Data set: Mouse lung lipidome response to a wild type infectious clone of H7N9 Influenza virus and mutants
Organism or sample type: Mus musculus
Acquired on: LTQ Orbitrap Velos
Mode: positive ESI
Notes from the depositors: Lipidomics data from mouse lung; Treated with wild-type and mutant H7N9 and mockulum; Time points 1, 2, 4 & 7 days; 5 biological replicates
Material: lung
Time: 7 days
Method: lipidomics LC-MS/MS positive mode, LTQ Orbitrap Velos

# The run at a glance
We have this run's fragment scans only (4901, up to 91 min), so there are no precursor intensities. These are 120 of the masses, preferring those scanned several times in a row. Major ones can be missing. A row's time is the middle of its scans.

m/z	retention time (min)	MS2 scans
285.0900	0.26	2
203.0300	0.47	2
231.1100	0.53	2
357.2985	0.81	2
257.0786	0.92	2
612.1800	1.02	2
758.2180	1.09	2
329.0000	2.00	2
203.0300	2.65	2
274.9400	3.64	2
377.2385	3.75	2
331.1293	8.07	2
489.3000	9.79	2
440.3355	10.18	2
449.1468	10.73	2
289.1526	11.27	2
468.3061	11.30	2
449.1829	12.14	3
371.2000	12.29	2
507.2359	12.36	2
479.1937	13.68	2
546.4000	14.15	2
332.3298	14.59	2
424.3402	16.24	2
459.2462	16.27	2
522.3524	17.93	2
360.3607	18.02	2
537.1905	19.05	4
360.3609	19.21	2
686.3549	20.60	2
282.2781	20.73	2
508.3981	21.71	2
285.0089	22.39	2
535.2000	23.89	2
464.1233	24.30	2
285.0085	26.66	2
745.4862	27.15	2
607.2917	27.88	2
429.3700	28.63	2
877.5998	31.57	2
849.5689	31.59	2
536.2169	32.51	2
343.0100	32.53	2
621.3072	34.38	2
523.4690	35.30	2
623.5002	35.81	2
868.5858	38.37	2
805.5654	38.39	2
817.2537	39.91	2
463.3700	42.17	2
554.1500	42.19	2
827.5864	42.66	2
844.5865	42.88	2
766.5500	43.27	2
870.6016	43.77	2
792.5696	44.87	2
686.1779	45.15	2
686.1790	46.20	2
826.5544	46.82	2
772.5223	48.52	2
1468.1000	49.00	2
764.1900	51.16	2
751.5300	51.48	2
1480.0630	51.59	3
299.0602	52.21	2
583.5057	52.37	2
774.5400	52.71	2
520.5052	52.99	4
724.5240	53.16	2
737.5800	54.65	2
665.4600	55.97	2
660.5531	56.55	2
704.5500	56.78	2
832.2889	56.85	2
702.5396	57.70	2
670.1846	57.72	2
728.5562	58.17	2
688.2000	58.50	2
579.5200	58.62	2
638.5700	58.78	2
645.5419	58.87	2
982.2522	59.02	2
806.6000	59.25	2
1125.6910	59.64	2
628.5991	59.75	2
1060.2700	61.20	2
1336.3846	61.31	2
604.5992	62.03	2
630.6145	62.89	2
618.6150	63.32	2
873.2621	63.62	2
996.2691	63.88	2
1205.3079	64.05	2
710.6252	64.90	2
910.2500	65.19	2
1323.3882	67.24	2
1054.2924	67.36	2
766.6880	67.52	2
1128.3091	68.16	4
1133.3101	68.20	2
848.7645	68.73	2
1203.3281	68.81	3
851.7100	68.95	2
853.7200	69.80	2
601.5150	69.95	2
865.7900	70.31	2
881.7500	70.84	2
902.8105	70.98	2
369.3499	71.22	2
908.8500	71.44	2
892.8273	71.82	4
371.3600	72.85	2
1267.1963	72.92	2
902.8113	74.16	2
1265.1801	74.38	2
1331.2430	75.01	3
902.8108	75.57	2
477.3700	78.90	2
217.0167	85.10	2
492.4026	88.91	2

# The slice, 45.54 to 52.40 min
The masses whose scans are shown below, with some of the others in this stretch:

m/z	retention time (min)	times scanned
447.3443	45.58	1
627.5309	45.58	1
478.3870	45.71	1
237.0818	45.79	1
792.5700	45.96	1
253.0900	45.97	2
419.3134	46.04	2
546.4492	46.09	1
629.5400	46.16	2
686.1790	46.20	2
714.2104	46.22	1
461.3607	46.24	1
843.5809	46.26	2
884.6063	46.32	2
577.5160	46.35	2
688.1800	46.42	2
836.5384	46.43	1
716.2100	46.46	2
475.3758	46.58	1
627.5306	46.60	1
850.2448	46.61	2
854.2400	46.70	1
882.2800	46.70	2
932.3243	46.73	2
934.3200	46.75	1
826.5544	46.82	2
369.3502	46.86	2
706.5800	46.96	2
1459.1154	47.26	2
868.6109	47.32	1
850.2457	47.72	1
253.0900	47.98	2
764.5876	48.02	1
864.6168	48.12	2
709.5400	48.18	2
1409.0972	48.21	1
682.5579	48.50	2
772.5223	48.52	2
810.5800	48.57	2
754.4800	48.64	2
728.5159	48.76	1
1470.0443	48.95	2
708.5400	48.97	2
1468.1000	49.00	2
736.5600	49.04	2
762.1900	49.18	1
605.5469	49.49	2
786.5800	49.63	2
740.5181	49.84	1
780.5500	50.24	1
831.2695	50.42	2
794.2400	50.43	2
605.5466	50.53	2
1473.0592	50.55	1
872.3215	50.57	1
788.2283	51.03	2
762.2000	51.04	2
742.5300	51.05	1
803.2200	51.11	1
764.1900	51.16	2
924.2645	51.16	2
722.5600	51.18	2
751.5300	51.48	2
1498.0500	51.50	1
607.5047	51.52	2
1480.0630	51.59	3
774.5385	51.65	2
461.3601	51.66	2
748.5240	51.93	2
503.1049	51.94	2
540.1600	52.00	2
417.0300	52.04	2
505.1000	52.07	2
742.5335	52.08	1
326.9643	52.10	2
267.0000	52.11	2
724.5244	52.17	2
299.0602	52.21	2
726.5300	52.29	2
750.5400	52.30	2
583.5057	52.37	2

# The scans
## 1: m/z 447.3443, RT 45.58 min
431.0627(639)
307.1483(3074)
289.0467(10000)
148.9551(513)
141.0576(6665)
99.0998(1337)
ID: Tentative composition C28H47O4+. This scan alone may not settle the call. Much of the strong signal is not assigned to this ion.

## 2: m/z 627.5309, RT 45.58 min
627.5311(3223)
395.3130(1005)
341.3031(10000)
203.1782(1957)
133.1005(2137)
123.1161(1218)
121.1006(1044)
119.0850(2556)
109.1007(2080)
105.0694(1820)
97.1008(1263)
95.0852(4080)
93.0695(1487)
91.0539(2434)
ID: Tentative composition C41H71O4+.
Annotated peaks: 91.0539 = C7H7+; 93.0695 = C7H9+; 95.0852 = C7H11+; 97.1008 = C7H13+; 105.0694 = C8H9+; 109.1007 = C8H13+; 119.0850 = C9H11+; 121.1006 = C9H13+; 123.1161 = C9H15+; 133.1005 = C10H13+; 203.1782 = C15H23+; 341.3031 = C21H41O3+; 395.3130 = C24H43O4+; 627.5311 = precursor

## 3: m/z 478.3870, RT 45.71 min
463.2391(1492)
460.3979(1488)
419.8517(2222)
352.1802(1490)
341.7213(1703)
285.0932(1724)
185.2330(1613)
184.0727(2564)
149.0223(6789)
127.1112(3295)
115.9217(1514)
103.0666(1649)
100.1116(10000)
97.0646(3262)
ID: Tentative composition C29H52NO4+. This scan alone may not settle the call.
Annotated peaks: 97.0646 = C6H9O+; 127.1112 = C8H15O+; 149.0223 = C8H5O3+

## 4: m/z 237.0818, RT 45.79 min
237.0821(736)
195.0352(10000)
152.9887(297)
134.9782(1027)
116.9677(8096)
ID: Reads as inorganic or metal-containing ion.

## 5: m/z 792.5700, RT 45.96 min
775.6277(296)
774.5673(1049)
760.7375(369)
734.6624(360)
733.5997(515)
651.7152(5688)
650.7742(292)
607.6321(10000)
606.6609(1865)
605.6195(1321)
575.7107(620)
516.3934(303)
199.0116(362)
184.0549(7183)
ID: Tentative composition C42H83NO10P+. Much of the strong signal is not assigned to this ion.

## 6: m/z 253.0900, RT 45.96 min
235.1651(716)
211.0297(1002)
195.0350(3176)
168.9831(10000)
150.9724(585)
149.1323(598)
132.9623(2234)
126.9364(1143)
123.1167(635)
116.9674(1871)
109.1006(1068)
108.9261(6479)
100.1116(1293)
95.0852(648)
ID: Low-mass fragments fit 149.1323 C11H17+, 123.1167 C9H15+, 109.1006 C8H13+, 95.0852 C7H11+.

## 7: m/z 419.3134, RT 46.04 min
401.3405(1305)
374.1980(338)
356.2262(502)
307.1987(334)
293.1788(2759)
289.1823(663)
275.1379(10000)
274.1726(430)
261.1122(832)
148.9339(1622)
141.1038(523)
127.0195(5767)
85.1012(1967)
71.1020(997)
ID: Tentative composition C26H43O4+. This scan alone may not settle the call. Much of the strong signal is not assigned to this ion.

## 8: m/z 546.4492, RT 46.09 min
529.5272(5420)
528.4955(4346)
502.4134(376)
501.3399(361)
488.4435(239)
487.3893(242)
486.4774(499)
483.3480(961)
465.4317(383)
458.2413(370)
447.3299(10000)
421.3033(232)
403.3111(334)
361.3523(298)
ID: Tentative composition C34H60NO4+. This scan alone may not settle the call.

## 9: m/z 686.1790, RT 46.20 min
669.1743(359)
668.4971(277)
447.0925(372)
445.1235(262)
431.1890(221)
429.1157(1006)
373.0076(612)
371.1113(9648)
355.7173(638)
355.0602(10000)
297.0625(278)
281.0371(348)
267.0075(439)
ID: Reads as siloxane background ion. This scan alone may not settle the call.

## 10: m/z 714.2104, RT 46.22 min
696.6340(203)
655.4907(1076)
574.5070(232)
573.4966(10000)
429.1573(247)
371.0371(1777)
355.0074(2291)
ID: Reads as siloxane background ion. This scan alone may not settle the call.

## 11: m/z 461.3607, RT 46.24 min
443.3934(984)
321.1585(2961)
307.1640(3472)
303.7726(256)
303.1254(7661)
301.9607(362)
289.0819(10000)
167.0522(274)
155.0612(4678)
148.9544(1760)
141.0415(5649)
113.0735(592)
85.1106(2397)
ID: Tentative composition C29H49O4+. This ion alone may not settle the call. Much of the strong signal is not assigned to this ion.

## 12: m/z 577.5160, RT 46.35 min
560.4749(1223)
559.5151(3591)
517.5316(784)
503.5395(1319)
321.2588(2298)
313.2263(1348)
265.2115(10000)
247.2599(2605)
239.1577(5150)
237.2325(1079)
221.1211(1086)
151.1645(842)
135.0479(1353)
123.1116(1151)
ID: Ion formula C37H69O4+; adduct and structure open. This scan alone may not settle the call.

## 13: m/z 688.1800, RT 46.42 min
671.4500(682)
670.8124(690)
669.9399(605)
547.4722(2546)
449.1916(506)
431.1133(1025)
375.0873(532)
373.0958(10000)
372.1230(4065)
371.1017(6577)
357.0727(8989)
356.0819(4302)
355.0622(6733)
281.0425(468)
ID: Reads as siloxane background ion. This scan alone may not settle the call.

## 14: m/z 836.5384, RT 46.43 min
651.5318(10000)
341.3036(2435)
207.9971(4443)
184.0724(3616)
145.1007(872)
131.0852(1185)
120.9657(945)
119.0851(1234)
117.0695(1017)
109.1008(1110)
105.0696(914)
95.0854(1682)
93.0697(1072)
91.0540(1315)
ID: Tentatively the lipid PS 40:6 (C46H78NO10P, [M+H]+).
Annotated peaks: 91.0540 = C7H7+; 93.0697 = C7H9+; 95.0854 = C7H11+; 105.0696 = C8H9+; 109.1008 = C8H13+; 117.0695 = C9H9+; 119.0851 = C9H11+; 131.0852 = C10H11+; 145.1007 = C11H13+; 184.0724 = C5H15NO4P+; 341.3036 = C21H41O3+

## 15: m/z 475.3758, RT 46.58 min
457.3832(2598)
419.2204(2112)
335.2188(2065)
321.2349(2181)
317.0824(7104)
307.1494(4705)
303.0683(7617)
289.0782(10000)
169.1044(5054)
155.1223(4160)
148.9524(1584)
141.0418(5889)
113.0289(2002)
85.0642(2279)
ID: Tentative composition C30H51O4+. This scan alone may not settle the call. Much of the strong signal is not assigned to this ion.

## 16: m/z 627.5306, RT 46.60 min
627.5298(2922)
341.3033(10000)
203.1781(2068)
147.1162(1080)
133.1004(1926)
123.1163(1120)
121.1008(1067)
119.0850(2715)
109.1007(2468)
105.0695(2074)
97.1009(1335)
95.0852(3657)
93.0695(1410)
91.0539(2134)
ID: Tentative composition C41H71O4+.
Annotated peaks: 91.0539 = C7H7+; 93.0695 = C7H9+; 95.0852 = C7H11+; 97.1009 = C7H13+; 105.0695 = C8H9+; 109.1007 = C8H13+; 119.0850 = C9H11+; 121.1008 = C9H13+; 123.1163 = C9H15+; 133.1004 = C10H13+; 147.1162 = C11H15+; 203.1781 = C15H23+; 341.3033 = C21H41O3+; 627.5298 = precursor

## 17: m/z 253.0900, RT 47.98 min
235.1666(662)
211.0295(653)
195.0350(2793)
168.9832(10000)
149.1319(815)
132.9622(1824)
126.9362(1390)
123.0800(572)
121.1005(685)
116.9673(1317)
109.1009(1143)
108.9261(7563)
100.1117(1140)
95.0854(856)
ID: Low-mass fragments fit 149.1319 C11H17+, 123.0800 C8H11O+, 121.1005 C9H13+, 109.1009 C8H13+, 95.0854 C7H11+.

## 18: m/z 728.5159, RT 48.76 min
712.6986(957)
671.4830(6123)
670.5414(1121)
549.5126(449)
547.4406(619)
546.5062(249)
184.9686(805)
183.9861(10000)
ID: Tentative composition C38H76NNaO8P+.

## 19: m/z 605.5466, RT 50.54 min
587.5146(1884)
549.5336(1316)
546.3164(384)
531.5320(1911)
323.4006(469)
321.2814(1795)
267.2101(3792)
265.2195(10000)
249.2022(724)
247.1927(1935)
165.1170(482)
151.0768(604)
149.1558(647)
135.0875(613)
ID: Ion formula C39H73O4+; adduct and structure open. This scan alone may not settle the call.

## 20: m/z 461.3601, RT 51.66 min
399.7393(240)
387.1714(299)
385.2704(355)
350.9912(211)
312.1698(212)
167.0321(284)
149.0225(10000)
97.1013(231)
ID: C29H49O4+; most likely C29H48O4 as [M+H]+. No structure assigned. Likely class: Benzene and substituted derivatives.
Structure candidates for C29H48O4 [M+H]+, most likely first: 1-O-decyl 2-O-undecyl benzene-1,2-dicarboxylate, CCCCCCCCCCCOC(=O)c1ccccc1C(=O)OCCCCCCCCCC (0.20); 2-henicosoxycarbonylbenzoic acid, CCCCCCCCCCCCCCCCCCCCCOC(=O)c1ccccc1C(=O)O (0.07); something else (0.73)
Annotated peaks: 149.0225 = C8H5O3+

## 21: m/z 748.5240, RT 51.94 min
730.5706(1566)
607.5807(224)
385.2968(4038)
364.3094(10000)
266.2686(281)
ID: Tentatively the lipid PE 38:5 (C43H76NO8P, [M+H-H2O]+).
Annotated peaks: 385.2968 = C25H39NO2+•

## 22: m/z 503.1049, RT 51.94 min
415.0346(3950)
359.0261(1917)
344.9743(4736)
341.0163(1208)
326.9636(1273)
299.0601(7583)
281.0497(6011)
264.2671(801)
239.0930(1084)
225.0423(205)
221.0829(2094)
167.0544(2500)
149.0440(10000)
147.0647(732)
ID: Low-mass fragments fit 149.0440 C5H9O5+, 147.0647 C6H11O4+.

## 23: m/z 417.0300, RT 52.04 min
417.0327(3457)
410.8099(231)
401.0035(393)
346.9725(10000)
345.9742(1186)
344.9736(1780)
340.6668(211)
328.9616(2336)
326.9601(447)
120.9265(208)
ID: Reads as inorganic or metal-containing ion. This scan alone may not settle the call.

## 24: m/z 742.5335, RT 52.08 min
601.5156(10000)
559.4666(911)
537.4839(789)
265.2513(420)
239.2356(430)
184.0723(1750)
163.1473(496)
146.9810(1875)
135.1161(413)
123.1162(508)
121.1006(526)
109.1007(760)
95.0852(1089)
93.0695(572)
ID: Ion formula C41H77NO8P+; adduct and structure open.
Annotated peaks: 93.0695 = C7H9+; 95.0852 = C7H11+; 109.1007 = C8H13+; 121.1006 = C9H13+; 123.1162 = C9H15+; 135.1161 = C10H15+; 163.1473 = C12H19+; 184.0723 = C5H15NO4P+; 239.2356 = C16H31O+; 265.2513 = C18H33O+; 537.4839 = C34H65O4+; 601.5156 = C39H69O4+

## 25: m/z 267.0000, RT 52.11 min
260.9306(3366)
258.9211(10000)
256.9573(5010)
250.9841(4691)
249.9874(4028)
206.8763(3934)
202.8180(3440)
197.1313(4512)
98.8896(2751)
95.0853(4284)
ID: Reads as inorganic or metal-containing ion.

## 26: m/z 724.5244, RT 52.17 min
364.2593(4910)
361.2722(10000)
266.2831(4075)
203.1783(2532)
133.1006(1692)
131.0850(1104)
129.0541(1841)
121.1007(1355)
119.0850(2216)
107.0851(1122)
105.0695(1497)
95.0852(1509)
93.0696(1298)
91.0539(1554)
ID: Ion formula C41H75NO7P+; adduct and structure open. Likely class: Glycerophospholipids.
Annotated peaks: 91.0539 = C7H7+; 93.0696 = C7H9+; 95.0852 = C7H11+; 105.0695 = C8H9+; 107.0851 = C8H11+; 119.0850 = C9H11+; 121.1007 = C9H13+; 129.0541 = C6H9O3+; 131.0850 = C10H11+; 133.1006 = C10H13+; 203.1783 = C15H23+; 266.2831 = C18H36N+; 361.2722 = C23H37O3+; 364.2593 = C18H39NO4P+

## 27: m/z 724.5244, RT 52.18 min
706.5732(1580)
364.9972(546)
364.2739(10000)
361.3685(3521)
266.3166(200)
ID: Ion formula C41H75NO7P+; adduct and structure open. This scan alone may not settle the call.

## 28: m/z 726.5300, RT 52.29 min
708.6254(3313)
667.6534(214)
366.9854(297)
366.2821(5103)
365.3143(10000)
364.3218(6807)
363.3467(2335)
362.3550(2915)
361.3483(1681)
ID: Tentative composition C41H75NO7P+. The selected precursor is its M+2 isotope peak.

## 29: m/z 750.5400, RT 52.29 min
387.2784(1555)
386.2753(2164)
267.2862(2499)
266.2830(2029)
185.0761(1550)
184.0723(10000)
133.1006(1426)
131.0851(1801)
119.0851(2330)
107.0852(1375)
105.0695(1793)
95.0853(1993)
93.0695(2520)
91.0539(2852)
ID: Tentative composition C43H77NO7P+. Likely class: Glycerophospholipids.
Annotated peaks: 91.0539 = C7H7+; 93.0695 = C7H9+; 95.0853 = C7H11+; 105.0695 = C8H9+; 107.0852 = C8H11+; 119.0851 = C9H11+; 131.0851 = C10H11+; 133.1006 = C10H13+; 184.0723 = C5H15NO4P+; 266.2830 = C18H36N+

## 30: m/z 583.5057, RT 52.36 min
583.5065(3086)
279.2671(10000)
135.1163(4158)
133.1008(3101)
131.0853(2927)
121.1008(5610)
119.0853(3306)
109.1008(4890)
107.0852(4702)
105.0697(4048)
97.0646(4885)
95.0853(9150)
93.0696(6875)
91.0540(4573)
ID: Tentative composition C39H67O3+.
Annotated peaks: 91.0540 = C7H7+; 93.0696 = C7H9+; 95.0853 = C7H11+; 97.0646 = C6H9O+; 105.0697 = C8H9+; 107.0852 = C8H11+; 109.1008 = C8H13+; 119.0853 = C9H11+; 121.1008 = C9H13+; 131.0853 = C10H11+; 133.1008 = C10H13+; 135.1163 = C10H15+; 279.2671 = C19H35O+; 583.5065 = precursor

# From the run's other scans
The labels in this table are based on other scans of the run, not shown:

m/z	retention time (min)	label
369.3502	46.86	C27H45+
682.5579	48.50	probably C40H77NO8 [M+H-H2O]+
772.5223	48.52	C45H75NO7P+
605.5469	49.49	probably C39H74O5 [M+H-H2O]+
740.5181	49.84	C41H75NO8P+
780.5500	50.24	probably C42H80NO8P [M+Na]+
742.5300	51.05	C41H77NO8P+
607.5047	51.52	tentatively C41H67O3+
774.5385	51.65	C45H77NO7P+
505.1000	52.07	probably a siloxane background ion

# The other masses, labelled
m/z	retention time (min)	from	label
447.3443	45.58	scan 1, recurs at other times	tentatively C28H47O4+ (the spectrum may be mixed) (perhaps background, or a peak's tail)
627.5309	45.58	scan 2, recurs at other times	tentatively C41H71O4+ (perhaps background, or a peak's tail)
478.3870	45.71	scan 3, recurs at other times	tentatively C29H52NO4+ (perhaps background, or a peak's tail)
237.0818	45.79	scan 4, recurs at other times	probably an inorganic or metal-containing ion (perhaps background, or a peak's tail)
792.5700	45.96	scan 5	tentatively C42H83NO10P+ (the spectrum may be mixed)
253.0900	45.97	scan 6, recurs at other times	unassigned (perhaps background, or a peak's tail)
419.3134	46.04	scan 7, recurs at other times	tentatively C26H43O4+ (the spectrum may be mixed) (perhaps background, or a peak's tail)
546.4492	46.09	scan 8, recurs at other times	tentatively C34H60NO4+ (perhaps background, or a peak's tail)
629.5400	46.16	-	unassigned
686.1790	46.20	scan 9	probably a siloxane background ion
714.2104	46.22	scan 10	probably a siloxane background ion
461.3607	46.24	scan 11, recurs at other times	tentatively C29H49O4+ (the spectrum may be mixed) (perhaps background, or a peak's tail)
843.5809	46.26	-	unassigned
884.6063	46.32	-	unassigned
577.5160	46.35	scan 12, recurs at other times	probably C37H69O4+ (perhaps background, or a peak's tail)
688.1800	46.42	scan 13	probably a siloxane background ion
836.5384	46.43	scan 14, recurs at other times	tentatively PS 40:6, C46H78NO10P [M+H]+ (perhaps background, or a peak's tail)
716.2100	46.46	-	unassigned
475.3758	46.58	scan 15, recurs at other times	tentatively C30H51O4+ (the spectrum may be mixed) (perhaps background, or a peak's tail)
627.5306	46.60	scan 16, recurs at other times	tentatively C41H71O4+ (perhaps background, or a peak's tail)
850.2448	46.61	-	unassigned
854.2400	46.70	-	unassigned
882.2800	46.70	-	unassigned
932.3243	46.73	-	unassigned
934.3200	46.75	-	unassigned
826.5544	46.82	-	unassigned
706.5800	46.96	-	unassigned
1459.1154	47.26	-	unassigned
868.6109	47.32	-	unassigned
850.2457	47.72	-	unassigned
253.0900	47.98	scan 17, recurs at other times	unassigned (perhaps background, or a peak's tail)
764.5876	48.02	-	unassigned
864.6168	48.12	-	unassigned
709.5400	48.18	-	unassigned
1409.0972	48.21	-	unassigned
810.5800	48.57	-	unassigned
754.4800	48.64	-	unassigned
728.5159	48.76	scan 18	tentatively C38H76NNaO8P+
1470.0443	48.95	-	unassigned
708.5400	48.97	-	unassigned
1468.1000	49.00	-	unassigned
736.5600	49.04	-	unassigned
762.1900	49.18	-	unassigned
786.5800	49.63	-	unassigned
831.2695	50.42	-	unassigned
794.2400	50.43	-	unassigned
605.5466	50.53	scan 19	probably C39H73O4+
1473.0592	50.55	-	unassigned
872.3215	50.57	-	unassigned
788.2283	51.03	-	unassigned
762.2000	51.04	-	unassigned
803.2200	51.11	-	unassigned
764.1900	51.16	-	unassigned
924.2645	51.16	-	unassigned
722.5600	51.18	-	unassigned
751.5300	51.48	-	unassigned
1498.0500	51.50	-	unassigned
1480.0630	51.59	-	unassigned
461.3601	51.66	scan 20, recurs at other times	probably C29H48O4 [M+H]+ (perhaps background, or a peak's tail)
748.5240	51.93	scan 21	tentatively PE 38:5, C43H76NO8P [M+H-H2O]+
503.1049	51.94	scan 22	unassigned
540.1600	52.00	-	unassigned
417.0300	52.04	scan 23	probably an inorganic or metal-containing ion
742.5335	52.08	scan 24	C41H77NO8P+
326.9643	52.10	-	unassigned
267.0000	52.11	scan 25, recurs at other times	probably an inorganic or metal-containing ion (perhaps background, or a peak's tail)
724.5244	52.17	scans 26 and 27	C41H75NO7P+
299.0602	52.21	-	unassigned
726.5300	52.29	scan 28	perhaps an isotope peak of C41H75NO7P+
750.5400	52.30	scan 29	tentatively C43H77NO7P+
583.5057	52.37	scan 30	tentatively C39H67O3+